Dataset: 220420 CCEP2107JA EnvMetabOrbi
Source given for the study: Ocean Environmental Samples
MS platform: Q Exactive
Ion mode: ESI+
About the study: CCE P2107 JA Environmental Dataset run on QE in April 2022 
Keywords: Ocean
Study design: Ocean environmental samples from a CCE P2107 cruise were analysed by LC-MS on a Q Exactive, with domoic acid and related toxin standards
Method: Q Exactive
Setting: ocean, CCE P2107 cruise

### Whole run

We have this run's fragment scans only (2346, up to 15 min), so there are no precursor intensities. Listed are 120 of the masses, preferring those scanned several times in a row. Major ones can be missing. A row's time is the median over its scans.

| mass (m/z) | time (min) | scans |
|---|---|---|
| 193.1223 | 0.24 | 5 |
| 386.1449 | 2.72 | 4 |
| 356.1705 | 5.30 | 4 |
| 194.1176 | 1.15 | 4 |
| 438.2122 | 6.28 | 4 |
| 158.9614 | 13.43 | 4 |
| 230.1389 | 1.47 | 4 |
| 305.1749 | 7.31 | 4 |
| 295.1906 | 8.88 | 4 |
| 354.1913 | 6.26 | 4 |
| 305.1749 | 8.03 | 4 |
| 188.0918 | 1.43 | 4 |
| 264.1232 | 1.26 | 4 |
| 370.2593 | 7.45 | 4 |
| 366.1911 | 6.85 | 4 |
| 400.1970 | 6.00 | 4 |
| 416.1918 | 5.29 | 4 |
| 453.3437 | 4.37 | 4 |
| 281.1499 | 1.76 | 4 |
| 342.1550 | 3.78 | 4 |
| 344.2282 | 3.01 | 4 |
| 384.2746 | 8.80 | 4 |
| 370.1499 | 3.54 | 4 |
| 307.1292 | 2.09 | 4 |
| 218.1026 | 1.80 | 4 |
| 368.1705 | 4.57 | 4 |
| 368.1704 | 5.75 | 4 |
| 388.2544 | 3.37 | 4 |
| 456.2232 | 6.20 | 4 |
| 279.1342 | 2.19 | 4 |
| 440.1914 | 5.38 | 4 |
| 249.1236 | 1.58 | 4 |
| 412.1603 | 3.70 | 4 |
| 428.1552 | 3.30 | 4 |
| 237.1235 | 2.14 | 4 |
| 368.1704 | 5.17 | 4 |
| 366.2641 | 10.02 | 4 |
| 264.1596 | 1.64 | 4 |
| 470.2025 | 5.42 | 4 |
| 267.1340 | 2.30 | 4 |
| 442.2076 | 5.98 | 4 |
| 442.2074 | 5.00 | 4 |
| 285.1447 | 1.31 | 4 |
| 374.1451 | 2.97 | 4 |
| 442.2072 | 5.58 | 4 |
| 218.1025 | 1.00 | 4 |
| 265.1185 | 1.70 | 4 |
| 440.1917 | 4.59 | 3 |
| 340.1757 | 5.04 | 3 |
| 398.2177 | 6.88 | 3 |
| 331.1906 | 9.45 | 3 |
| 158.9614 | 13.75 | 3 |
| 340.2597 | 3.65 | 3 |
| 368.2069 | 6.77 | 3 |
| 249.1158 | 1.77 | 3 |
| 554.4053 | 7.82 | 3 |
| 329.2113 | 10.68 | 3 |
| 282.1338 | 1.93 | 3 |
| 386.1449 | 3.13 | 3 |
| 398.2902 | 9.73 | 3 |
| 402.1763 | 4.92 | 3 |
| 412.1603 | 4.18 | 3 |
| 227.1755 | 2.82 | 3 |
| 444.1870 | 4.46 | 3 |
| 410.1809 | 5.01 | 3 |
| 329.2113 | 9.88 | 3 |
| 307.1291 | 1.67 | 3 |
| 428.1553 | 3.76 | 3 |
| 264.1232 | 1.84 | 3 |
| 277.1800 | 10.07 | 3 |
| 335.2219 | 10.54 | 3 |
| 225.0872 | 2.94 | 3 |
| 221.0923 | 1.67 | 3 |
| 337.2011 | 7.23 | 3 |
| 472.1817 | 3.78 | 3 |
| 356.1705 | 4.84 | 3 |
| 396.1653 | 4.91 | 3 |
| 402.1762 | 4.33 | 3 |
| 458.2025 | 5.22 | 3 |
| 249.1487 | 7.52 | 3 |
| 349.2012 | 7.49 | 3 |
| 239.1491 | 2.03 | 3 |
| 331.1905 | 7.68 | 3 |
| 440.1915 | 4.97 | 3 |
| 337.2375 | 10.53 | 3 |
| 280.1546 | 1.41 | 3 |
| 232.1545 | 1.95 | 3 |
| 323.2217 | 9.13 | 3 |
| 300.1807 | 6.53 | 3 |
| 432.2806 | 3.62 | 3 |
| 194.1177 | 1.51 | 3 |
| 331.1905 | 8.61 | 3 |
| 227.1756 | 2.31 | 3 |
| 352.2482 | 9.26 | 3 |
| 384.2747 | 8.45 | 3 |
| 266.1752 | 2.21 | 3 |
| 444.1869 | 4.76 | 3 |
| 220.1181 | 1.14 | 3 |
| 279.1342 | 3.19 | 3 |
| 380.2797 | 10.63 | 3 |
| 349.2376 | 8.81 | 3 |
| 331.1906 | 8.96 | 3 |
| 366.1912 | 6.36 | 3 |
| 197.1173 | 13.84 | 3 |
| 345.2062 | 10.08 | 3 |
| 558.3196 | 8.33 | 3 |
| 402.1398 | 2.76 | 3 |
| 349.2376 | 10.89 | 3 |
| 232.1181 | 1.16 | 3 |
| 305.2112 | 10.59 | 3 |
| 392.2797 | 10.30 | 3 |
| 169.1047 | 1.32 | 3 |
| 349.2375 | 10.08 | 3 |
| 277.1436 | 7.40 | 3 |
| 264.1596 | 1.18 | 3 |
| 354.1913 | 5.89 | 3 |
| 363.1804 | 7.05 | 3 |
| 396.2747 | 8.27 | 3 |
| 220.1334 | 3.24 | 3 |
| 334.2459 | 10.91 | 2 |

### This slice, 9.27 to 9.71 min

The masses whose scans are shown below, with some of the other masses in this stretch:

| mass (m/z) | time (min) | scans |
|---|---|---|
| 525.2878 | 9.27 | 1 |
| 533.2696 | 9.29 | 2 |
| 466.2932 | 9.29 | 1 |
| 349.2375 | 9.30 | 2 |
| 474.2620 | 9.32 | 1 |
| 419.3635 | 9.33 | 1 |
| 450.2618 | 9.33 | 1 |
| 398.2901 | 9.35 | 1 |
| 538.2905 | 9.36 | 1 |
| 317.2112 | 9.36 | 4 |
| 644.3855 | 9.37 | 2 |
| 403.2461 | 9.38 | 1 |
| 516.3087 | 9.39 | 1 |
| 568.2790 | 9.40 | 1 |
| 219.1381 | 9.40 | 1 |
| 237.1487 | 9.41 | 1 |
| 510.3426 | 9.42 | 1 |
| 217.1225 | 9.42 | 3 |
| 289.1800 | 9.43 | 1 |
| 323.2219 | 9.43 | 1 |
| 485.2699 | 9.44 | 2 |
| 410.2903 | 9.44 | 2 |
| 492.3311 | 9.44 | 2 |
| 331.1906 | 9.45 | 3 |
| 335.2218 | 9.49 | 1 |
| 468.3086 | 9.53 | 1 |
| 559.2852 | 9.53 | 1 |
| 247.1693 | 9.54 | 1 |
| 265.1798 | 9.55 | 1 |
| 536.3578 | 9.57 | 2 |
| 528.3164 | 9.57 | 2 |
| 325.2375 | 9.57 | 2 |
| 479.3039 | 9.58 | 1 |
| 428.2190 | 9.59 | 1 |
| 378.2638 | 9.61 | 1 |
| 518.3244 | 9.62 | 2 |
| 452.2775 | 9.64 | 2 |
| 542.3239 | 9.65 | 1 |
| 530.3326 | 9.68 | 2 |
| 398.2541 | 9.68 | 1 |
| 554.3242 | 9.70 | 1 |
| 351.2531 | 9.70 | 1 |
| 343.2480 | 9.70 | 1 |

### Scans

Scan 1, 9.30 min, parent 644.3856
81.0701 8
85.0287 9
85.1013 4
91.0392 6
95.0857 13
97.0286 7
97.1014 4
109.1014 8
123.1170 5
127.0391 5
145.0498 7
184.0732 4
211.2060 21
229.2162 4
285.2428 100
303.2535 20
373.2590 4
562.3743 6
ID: Tentative composition C29H58NO14+.
Peaks:
81.0701 C6H9+
85.0287 C4H5O2+
85.1013 C6H13+
91.0392 C3H7O3+
95.0857 C7H11+
97.0286 C5H5O2+
97.1014 C7H13+
109.1014 C8H13+
123.1170 C9H15+
127.0391 C6H7O3+
145.0498 C6H9O4+
211.2060 C14H27O+
229.2162 C14H29O2+
285.2428 C17H33O3+
303.2535 C17H35O4+
373.2590 C20H37O6+

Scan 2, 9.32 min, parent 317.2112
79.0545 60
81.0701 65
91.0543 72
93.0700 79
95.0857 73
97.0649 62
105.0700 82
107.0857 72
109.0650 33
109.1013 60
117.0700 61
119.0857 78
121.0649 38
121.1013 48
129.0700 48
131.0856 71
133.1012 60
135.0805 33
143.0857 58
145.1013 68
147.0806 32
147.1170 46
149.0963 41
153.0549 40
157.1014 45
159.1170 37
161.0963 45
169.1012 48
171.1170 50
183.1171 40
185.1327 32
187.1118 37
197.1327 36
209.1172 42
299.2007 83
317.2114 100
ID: Composition C20H29O3+; not identified further. Confidence 1.00.
Peaks:
79.0545 C6H7+
81.0701 C6H9+
91.0543 C7H7+
93.0700 C7H9+
95.0857 C7H11+
97.0649 C6H9O+
105.0700 C8H9+
107.0857 C8H11+
109.0650 C7H9O+
109.1013 C8H13+
117.0700 C9H9+
119.0857 C9H11+
121.0649 C8H9O+
129.0700 C10H9+
143.0857 C11H11+
147.0806 C10H11O+
147.1170 C11H15+
149.0963 C10H13O+
153.0549 C8H9O3+
157.1014 C12H13+
159.1170 C12H15+
161.0963 C11H13O+
169.1012 C13H13+
171.1170 C13H15+
183.1171 C14H15+
185.1327 C14H17+
187.1118 C13H15O+
197.1327 C15H17+
209.1172 C12H17O3+
299.2007 C20H27O2+ (H2O lost)
317.2114 precursor

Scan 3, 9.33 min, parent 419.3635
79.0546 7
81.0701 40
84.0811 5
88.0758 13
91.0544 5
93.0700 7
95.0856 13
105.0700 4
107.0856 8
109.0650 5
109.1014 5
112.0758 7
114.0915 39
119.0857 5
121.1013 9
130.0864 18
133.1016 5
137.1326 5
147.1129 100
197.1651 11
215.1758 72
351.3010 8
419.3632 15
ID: C26H47N2O2+; most likely C26H46N2O2 as [M+H]+. No structure assigned. Confidence 0.85.
Peaks:
79.0546 C6H7+
81.0701 C6H9+
84.0811 C5H10N+
88.0758 C4H10NO+
91.0544 C7H7+
93.0700 C7H9+
95.0856 C7H11+
105.0700 C8H9+
107.0856 C8H11+
109.0650 C7H9O+
109.1014 C8H13+
112.0758 C6H10NO+
114.0915 C6H12NO+
119.0857 C9H11+
130.0864 C6H12NO2+
137.1326 C10H17+
147.1129 C6H15N2O2+
197.1651 C11H21N2O+
215.1758 C11H23N2O2+
351.3010 C21H39N2O2+ (C5H8 lost)
419.3632 precursor

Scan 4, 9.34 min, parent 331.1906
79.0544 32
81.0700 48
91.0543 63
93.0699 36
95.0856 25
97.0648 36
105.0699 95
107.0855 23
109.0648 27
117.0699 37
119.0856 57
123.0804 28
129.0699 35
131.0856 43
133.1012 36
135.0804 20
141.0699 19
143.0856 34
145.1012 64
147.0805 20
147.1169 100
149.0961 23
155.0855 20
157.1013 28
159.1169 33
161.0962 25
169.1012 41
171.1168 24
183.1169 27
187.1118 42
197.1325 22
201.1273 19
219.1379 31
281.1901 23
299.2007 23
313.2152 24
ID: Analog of 9-hydroxy-1,4a-dimethyl-7-propan-2-yl-2,3,4,9,10,10a-hexahydrophenanthrene-1-carboxylic acid (CC(C)c1ccc2c(c1)C(O)CC1C(C)(C(=O)O)CCCC21C); mass difference +13.9793, +O -H2. 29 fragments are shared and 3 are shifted. That gives C20H26O4 ([M+H]+). The link is tentative.
Peaks:
79.0544 C6H7+
81.0700 C6H9+
91.0543 C7H7+
93.0699 C7H9+
95.0856 C7H11+
105.0699 C8H9+
107.0855 C8H11+
109.0648 C7H9O+
117.0699 C9H9+
119.0856 C9H11+
123.0804 C8H11O+
129.0699 C10H9+
143.0856 C11H11+
147.0805 C10H11O+
147.1169 C11H15+
149.0961 C10H13O+
155.0855 C12H11+
157.1013 C12H13+
159.1169 C12H15+
161.0962 C11H13O+
169.1012 C13H13+
171.1168 C13H15+
183.1169 C14H15+
187.1118 C13H15O+
197.1325 C15H17+

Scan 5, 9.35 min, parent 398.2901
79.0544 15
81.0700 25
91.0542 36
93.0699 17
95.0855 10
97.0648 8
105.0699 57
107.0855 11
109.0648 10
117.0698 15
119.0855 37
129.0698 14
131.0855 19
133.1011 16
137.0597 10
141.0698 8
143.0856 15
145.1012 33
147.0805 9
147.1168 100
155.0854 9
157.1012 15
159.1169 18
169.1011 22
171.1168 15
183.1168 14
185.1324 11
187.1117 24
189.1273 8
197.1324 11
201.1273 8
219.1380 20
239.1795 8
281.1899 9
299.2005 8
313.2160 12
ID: Composition C22H40NO5+; not identified further. Confidence 1.00.
Peaks:
79.0544 C6H7+
81.0700 C6H9+
91.0542 C7H7+
93.0699 C7H9+
95.0855 C7H11+
97.0648 C6H9O+
105.0699 C8H9+
107.0855 C8H11+
109.0648 C7H9O+
117.0698 C9H9+
119.0855 C9H11+
129.0698 C10H9+
137.0597 C8H9O2+
141.0698 C11H9+
143.0856 C11H11+
147.0805 C10H11O+
147.1168 C11H15+
155.0854 C12H11+
157.1012 C12H13+
159.1169 C12H15+
169.1011 C13H13+
171.1168 C13H15+
183.1168 C14H15+
185.1324 C14H17+
187.1117 C13H15O+
189.1273 C13H17O+
197.1324 C15H17+
201.1273 C14H17O+
281.1899 C20H25O+
299.2005 C20H27O2+
313.2160 C21H29O2+

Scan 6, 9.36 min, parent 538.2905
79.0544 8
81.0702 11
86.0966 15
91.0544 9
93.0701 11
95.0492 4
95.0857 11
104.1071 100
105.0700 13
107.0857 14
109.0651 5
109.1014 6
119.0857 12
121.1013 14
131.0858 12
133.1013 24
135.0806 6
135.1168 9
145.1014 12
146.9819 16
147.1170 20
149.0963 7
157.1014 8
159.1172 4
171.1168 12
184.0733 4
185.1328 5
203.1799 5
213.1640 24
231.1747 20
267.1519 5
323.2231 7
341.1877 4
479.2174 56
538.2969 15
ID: Tentative composition C26H46NNaO7P+. Confidence 0.65.
Peaks:
79.0544 C6H7+
81.0702 C6H9+
86.0966 C5H12N+
91.0544 C7H7+
93.0701 C7H9+
95.0492 C6H7O+
95.0857 C7H11+
104.1071 C5H14NO+
105.0700 C8H9+
107.0857 C8H11+
109.0651 C7H9O+
109.1014 C8H13+
119.0857 C9H11+
135.1168 C10H15+
146.9819 C2H5NaO4P+
147.1170 C11H15+
149.0963 C10H13O+
157.1014 C12H13+
159.1172 C12H15+
171.1168 C13H15+
185.1328 C14H17+
203.1799 C15H23+
213.1640 C16H21+
231.1747 C16H23O+
479.2174 C23H37NaO7P+ (C3H9N lost)
538.2969 precursor

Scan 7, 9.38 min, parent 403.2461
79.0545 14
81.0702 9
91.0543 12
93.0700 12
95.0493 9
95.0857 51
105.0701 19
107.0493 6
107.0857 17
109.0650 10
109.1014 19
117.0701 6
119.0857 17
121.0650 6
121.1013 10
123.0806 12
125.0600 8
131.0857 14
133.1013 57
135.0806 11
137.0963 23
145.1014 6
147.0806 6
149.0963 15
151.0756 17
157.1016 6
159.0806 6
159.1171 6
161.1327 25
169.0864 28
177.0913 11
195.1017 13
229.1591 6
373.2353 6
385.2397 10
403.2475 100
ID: C22H36NaO5+; most likely C22H36O5 as [M+Na]+. No structure assigned. Another ion of the same compound would help confirm this. Confidence 0.90.
Peaks:
79.0545 C6H7+
81.0702 C6H9+
91.0543 C7H7+
93.0700 C7H9+
95.0493 C6H7O+
95.0857 C7H11+
105.0701 C8H9+
107.0493 C7H7O+
107.0857 C8H11+
109.0650 C7H9O+
109.1014 C8H13+
117.0701 C9H9+
119.0857 C9H11+
121.0650 C8H9O+
123.0806 C8H11O+
125.0600 C7H9O2+
137.0963 C9H13O+
147.0806 C10H11O+
149.0963 C10H13O+
151.0756 C9H11O2+
157.1016 C12H13+
159.0806 C11H11O+
159.1171 C12H15+
161.1327 C12H17+
169.0864 C9H13O3+
177.0913 C11H13O2+
195.1017 C11H15O3+
229.1591 C16H21O+
373.2353 C21H34NaO4+ (CH2O lost)
403.2475 precursor

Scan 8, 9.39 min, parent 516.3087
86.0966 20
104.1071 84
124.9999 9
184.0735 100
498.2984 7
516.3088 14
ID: Lipid: LPC 18:4 (C26H46NO7P, [M+H]+).
Peaks:
86.0966 C5H12N+
104.1071 C5H14NO+
124.9999 C2H6O4P+
184.0735 C5H15NO4P+
498.2984 C26H45NO6P+ (H2O lost)
516.3088 precursor

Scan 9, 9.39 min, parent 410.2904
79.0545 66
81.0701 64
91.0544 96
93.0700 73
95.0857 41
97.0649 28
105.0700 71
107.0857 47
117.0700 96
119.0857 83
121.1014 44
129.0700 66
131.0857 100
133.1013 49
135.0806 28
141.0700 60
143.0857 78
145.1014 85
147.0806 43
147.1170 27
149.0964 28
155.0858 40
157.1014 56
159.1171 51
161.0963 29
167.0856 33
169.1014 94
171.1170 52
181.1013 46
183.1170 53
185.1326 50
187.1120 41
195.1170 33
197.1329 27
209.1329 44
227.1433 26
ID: Composition C23H40NO5+; not identified further. Confidence 1.00.
Peaks:
79.0545 C6H7+
81.0701 C6H9+
91.0544 C7H7+
93.0700 C7H9+
95.0857 C7H11+
97.0649 C6H9O+
105.0700 C8H9+
107.0857 C8H11+
117.0700 C9H9+
119.0857 C9H11+
129.0700 C10H9+
141.0700 C11H9+
143.0857 C11H11+
147.0806 C10H11O+
147.1170 C11H15+
149.0964 C10H13O+
155.0858 C12H11+
157.1014 C12H13+
159.1171 C12H15+
161.0963 C11H13O+
167.0856 C13H11+
169.1014 C13H13+
171.1170 C13H15+
181.1013 C14H13+
183.1170 C14H15+
185.1326 C14H17+
187.1120 C13H15O+
195.1170 C15H15+
197.1329 C15H17+
209.1329 C16H17+

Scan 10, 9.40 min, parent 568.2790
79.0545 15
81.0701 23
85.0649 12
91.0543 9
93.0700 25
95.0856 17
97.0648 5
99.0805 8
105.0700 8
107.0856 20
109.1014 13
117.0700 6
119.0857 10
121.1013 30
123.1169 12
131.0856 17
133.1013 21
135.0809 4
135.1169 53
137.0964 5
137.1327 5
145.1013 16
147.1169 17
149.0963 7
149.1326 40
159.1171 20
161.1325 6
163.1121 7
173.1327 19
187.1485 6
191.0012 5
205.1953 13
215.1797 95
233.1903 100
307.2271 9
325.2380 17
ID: Tentatively the lipid SQMG 16:3 (C25H42O11S, [M+NH4]+). Confidence 0.73.
Peaks:
79.0545 C6H7+
81.0701 C6H9+
85.0649 C5H9O+
91.0543 C7H7+
93.0700 C7H9+
95.0856 C7H11+
97.0648 C6H9O+
99.0805 C6H11O+
105.0700 C8H9+
107.0856 C8H11+
109.1014 C8H13+
117.0700 C9H9+
119.0857 C9H11+
123.1169 C9H15+
135.1169 C10H15+
137.0964 C9H13O+
137.1327 C10H17+
147.1169 C11H15+
149.0963 C10H13O+
149.1326 C11H17+
159.1171 C12H15+
161.1325 C12H17+
163.1121 C11H15O+
173.1327 C13H17+
187.1485 C14H19+
191.0012 C6H7O5S+
205.1953 C15H25+
215.1797 C16H23+
233.1903 C16H25O+
307.2271 C19H31O3+
325.2380 C19H33O4+

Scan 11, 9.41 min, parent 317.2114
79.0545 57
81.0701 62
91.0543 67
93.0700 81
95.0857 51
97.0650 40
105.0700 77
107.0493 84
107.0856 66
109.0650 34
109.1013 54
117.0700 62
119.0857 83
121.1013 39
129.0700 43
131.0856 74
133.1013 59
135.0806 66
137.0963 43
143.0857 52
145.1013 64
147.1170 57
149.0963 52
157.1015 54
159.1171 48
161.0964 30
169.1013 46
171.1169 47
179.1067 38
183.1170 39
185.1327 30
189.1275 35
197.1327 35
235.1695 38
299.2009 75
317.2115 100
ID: Composition C20H29O3+; not identified further. Confidence 1.00.
Peaks:
79.0545 C6H7+
81.0701 C6H9+
91.0543 C7H7+
93.0700 C7H9+
95.0857 C7H11+
97.0650 C6H9O+
105.0700 C8H9+
107.0493 C7H7O+
107.0856 C8H11+
109.0650 C7H9O+
109.1013 C8H13+
117.0700 C9H9+
119.0857 C9H11+
129.0700 C10H9+
137.0963 C9H13O+
143.0857 C11H11+
147.1170 C11H15+
149.0963 C10H13O+
157.1015 C12H13+
159.1171 C12H15+
161.0964 C11H13O+
169.1013 C13H13+
171.1169 C13H15+
179.1067 C11H15O2+
183.1170 C14H15+
185.1327 C14H17+
189.1275 C13H17O+
197.1327 C15H17+
235.1695 C15H23O2+ (C5H6O lost)
299.2009 C20H27O2+ (H2O lost)
317.2115 precursor

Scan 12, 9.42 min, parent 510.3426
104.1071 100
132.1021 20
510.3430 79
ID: [M+H]+ of C28H47NO7; probably LDGCC 18:4, CCC=CCC=CCC=CCC=CCCCCC(=O)OCC(O)COC(OCC[N+](C)(C)C)C(=O)[O-] or a near isomer. Confidence 0.77. Likely class: Fatty Acyls.
Peaks:
104.1071 C5H14NO+
132.1021 C6H14NO2+
510.3430 precursor

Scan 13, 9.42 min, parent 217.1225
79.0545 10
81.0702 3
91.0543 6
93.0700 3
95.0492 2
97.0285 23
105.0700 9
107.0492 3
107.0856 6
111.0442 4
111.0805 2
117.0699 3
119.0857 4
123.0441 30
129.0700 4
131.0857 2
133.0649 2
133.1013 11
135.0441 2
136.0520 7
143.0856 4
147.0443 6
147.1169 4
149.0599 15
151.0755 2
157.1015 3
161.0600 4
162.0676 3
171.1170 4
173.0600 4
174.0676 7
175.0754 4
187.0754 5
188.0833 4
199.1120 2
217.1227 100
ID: Composition C14H17O2+; not identified further. Confidence 1.00.
Peaks:
79.0545 C6H7+
81.0702 C6H9+
91.0543 C7H7+
93.0700 C7H9+
95.0492 C6H7O+
97.0285 C5H5O2+
105.0700 C8H9+
107.0492 C7H7O+
107.0856 C8H11+
111.0442 C6H7O2+
111.0805 C7H11O+
117.0699 C9H9+
119.0857 C9H11+ (C5H6O2 lost)
123.0441 C7H7O2+ (C7H10 lost)
129.0700 C10H9+ (C4H8O2 lost)
133.0649 C9H9O+ (C5H8O lost)
135.0441 C8H7O2+ (C6H10 lost)
136.0520 C8H8O2+•
143.0856 C11H11+ (C3H6O2 lost)
147.0443 C9H7O2+ (C5H10 lost)
147.1169 C11H15+ (C3H2O2 lost)
149.0599 C9H9O2+ (C5H8 lost)
151.0755 C9H11O2+ (C5H6 lost)
157.1015 C12H13+ (C2H4O2 lost)
161.0600 C10H9O2+ (C4H8 lost)
162.0676 C10H10O2+•
171.1170 C13H15+ (CH2O2 lost)
173.0600 C11H9O2+ (C3H8 lost)
174.0676 C11H10O2+•
175.0754 C11H11O2+ (C3H6 lost)
187.0754 C12H11O2+ (C2H6 lost)
188.0833 C12H12O2+•
199.1120 C14H15O+ (H2O lost)
217.1227 precursor

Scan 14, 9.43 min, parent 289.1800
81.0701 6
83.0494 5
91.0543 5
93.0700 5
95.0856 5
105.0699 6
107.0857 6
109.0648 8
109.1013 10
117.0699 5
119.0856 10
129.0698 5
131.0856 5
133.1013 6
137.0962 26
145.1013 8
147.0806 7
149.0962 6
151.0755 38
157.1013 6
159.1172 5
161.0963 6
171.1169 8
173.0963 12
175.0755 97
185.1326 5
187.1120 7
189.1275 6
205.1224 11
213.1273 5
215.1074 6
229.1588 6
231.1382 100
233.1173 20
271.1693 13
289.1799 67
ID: Composition C18H25O3+; not identified further. May be an in-source fragment. Confidence 1.00.
Peaks:
81.0701 C6H9+
83.0494 C5H7O+
91.0543 C7H7+
93.0700 C7H9+
95.0856 C7H11+
105.0699 C8H9+
107.0857 C8H11+
109.0648 C7H9O+
109.1013 C8H13+
117.0699 C9H9+
119.0856 C9H11+
129.0698 C10H9+
137.0962 C9H13O+
147.0806 C10H11O+
149.0962 C10H13O+
151.0755 C9H11O2+
157.1013 C12H13+
159.1172 C12H15+
161.0963 C11H13O+
171.1169 C13H15+
173.0963 C12H13O+
175.0755 C11H11O2+
185.1326 C14H17+
187.1120 C13H15O+
189.1275 C13H17O+
205.1224 C13H17O2+ (C5H8O lost)
213.1273 C15H17O+ (C3H8O2 lost)
215.1074 C14H15O2+ (C4H10O lost)
229.1588 C16H21O+ (C2H4O2 lost)
231.1382 C15H19O2+ (C3H6O lost)
233.1173 C14H17O3+ (C4H8 lost)
271.1693 C18H23O2+ (H2O lost)
289.1799 precursor

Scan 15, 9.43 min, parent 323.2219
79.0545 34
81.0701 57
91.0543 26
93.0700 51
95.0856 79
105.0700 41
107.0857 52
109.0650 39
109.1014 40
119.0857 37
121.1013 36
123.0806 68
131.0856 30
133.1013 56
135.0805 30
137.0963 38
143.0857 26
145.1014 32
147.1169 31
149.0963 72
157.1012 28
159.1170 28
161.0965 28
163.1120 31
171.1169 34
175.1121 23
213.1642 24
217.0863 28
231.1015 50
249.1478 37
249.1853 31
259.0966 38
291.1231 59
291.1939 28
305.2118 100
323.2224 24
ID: Composition C19H31O4+; not identified further. Confidence 1.00.
Peaks:
79.0545 C6H7+
81.0701 C6H9+
91.0543 C7H7+
93.0700 C7H9+
95.0856 C7H11+
105.0700 C8H9+
107.0857 C8H11+
109.0650 C7H9O+
109.1014 C8H13+
119.0857 C9H11+
123.0806 C8H11O+
137.0963 C9H13O+
143.0857 C11H11+
147.1169 C11H15+
149.0963 C10H13O+
157.1012 C12H13+
159.1170 C12H15+
161.0965 C11H13O+
163.1120 C11H15O+
171.1169 C13H15+
175.1121 C12H15O+
213.1642 C16H21+
249.1853 C16H25O2+ (C3H6O2 lost)
305.2118 C19H29O3+ (H2O lost)
323.2224 precursor

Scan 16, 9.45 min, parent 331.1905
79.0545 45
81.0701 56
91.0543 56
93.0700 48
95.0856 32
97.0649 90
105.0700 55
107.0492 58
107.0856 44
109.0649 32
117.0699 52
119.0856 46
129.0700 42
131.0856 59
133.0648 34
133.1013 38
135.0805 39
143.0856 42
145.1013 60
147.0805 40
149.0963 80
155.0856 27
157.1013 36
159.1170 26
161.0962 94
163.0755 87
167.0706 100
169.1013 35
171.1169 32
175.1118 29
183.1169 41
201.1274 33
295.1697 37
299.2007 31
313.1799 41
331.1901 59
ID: Composition C20H27O4+; not identified further. Confidence 1.00.
Peaks:
79.0545 C6H7+
81.0701 C6H9+
91.0543 C7H7+
93.0700 C7H9+
95.0856 C7H11+
97.0649 C6H9O+
105.0700 C8H9+
107.0492 C7H7O+
107.0856 C8H11+
109.0649 C7H9O+
117.0699 C9H9+
119.0856 C9H11+
129.0700 C10H9+
133.0648 C9H9O+
143.0856 C11H11+
147.0805 C10H11O+
149.0963 C10H13O+
155.0856 C12H11+
157.1013 C12H13+
159.1170 C12H15+
161.0962 C11H13O+
163.0755 C10H11O2+
167.0706 C9H11O3+
169.1013 C13H13+
171.1169 C13H15+
175.1118 C12H15O+
183.1169 C14H15+
201.1274 C14H17O+
295.1697 C20H23O2+ (2 H2O lost)
313.1799 C20H25O3+ (H2O lost)
331.1901 precursor

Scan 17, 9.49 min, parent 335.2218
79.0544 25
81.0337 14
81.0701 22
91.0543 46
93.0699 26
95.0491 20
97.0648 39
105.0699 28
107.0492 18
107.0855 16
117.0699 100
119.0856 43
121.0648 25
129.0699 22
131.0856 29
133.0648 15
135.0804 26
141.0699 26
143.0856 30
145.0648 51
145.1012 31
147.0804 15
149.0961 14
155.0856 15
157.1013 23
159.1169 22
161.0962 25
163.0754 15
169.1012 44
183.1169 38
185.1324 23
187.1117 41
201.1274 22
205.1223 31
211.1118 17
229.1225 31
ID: C20H31O4+; most likely C20H30O4 as [M+H]+. No structure assigned. Confidence 0.84.
Peaks:
79.0544 C6H7+
81.0337 C5H5O+
81.0701 C6H9+
91.0543 C7H7+
93.0699 C7H9+
95.0491 C6H7O+
97.0648 C6H9O+
105.0699 C8H9+
107.0492 C7H7O+
107.0855 C8H11+
117.0699 C9H9+
119.0856 C9H11+
121.0648 C8H9O+
129.0699 C10H9+
133.0648 C9H9O+
141.0699 C11H9+
143.0856 C11H11+
145.0648 C10H9O+
147.0804 C10H11O+
149.0961 C10H13O+
155.0856 C12H11+
157.1013 C12H13+
159.1169 C12H15+
161.0962 C11H13O+
163.0754 C10H11O2+
169.1012 C13H13+
183.1169 C14H15+
185.1324 C14H17+
187.1117 C13H15O+
201.1274 C14H17O+
205.1223 C13H17O2+

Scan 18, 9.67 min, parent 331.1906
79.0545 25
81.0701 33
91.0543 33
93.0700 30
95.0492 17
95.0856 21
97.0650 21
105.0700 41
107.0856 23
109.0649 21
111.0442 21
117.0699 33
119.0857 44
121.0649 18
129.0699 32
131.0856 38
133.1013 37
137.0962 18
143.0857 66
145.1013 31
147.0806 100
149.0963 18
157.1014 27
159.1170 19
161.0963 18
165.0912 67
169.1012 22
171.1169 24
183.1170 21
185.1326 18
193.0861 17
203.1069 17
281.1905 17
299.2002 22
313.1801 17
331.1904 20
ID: Composition C20H27O4+; not identified further. Confidence 1.00.
Peaks:
79.0545 C6H7+
81.0701 C6H9+
91.0543 C7H7+
93.0700 C7H9+
95.0492 C6H7O+
95.0856 C7H11+
97.0650 C6H9O+
105.0700 C8H9+
107.0856 C8H11+
109.0649 C7H9O+
111.0442 C6H7O2+
117.0699 C9H9+
119.0857 C9H11+
121.0649 C8H9O+
129.0699 C10H9+
137.0962 C9H13O+
143.0857 C11H11+
147.0806 C10H11O+
149.0963 C10H13O+
157.1014 C12H13+
159.1170 C12H15+
161.0963 C11H13O+
165.0912 C10H13O2+
169.1012 C13H13+
171.1169 C13H15+
183.1170 C14H15+
185.1326 C14H17+
193.0861 C11H13O3+
203.1069 C13H15O2+
313.1801 C20H25O3+ (H2O lost)
331.1904 precursor

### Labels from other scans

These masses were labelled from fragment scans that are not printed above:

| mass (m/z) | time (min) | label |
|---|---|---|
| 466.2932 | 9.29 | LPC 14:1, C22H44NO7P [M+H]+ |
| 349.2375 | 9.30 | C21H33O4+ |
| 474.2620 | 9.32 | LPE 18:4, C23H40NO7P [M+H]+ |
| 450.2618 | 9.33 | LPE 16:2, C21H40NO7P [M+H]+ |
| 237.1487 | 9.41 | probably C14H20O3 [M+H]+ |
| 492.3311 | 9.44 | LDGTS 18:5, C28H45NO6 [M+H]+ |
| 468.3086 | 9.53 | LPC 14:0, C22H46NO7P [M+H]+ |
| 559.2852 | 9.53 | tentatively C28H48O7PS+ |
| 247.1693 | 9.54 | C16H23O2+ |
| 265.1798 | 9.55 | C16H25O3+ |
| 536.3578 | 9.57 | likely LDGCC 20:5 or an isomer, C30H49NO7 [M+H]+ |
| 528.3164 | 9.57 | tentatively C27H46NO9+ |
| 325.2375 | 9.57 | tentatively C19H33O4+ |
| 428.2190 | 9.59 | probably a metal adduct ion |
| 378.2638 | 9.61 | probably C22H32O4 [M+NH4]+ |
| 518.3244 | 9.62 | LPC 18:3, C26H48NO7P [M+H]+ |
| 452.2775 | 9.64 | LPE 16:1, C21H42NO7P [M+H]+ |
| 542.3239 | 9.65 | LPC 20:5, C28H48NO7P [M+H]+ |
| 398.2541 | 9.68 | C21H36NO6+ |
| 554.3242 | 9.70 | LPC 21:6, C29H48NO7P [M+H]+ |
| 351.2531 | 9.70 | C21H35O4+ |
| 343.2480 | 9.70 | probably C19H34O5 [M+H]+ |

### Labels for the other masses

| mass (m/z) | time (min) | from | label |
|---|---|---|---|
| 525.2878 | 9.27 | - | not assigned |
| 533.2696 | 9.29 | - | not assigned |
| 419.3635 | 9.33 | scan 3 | probably C26H46N2O2 [M+H]+ |
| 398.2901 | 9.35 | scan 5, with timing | probably [M+NH4]+ of the molecule that gives 403.2461 (C22H36O5) |
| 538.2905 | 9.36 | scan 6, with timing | probably [M+Na]+ of the molecule that gives 516.3087 (LPC 18:4) |
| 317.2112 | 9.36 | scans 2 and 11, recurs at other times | C20H29O3+ (perhaps background, or a peak's tail) |
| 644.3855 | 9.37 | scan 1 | tentatively C29H58NO14+ |
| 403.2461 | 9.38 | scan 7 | probably C22H36O5 [M+Na]+ |
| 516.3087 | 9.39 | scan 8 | LPC 18:4, C26H46NO7P [M+H]+ |
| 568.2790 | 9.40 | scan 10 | tentatively SQMG 16:3, C25H42O11S [M+NH4]+ |
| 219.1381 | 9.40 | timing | probably [M+H-H2O]+ of the molecule that gives 237.1487 (C14H20O3) |
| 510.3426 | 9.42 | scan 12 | likely LDGCC 18:4 or an isomer, C28H47NO7 [M+H]+ |
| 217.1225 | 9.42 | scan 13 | C14H17O2+ |
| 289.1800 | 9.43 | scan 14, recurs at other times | C18H25O3+ (perhaps background, or a peak's tail) |
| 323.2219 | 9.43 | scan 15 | C19H31O4+ |
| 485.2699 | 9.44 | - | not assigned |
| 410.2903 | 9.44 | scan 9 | C23H40NO5+ |
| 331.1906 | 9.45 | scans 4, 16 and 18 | probably C20H26O4 [M+H]+ |
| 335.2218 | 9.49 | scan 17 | probably C20H30O4 [M+H]+ |
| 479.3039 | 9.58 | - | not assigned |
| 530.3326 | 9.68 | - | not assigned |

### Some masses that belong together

- At 9.38 min, 2 masses probably come from one molecule, C22H36O5: 403.2461 [M+Na]+ and 398.2901 [M+NH4]+.
- At 9.39 min, 2 masses probably come from one molecule, LPC 18:4 (C26H46NO7P): 516.3087 [M+H]+ and 538.2905 [M+Na]+.
- At 9.41 min, 2 masses probably come from one molecule, C14H20O3: 237.1487 [M+H]+ and 219.1381 [M+H-H2O]+.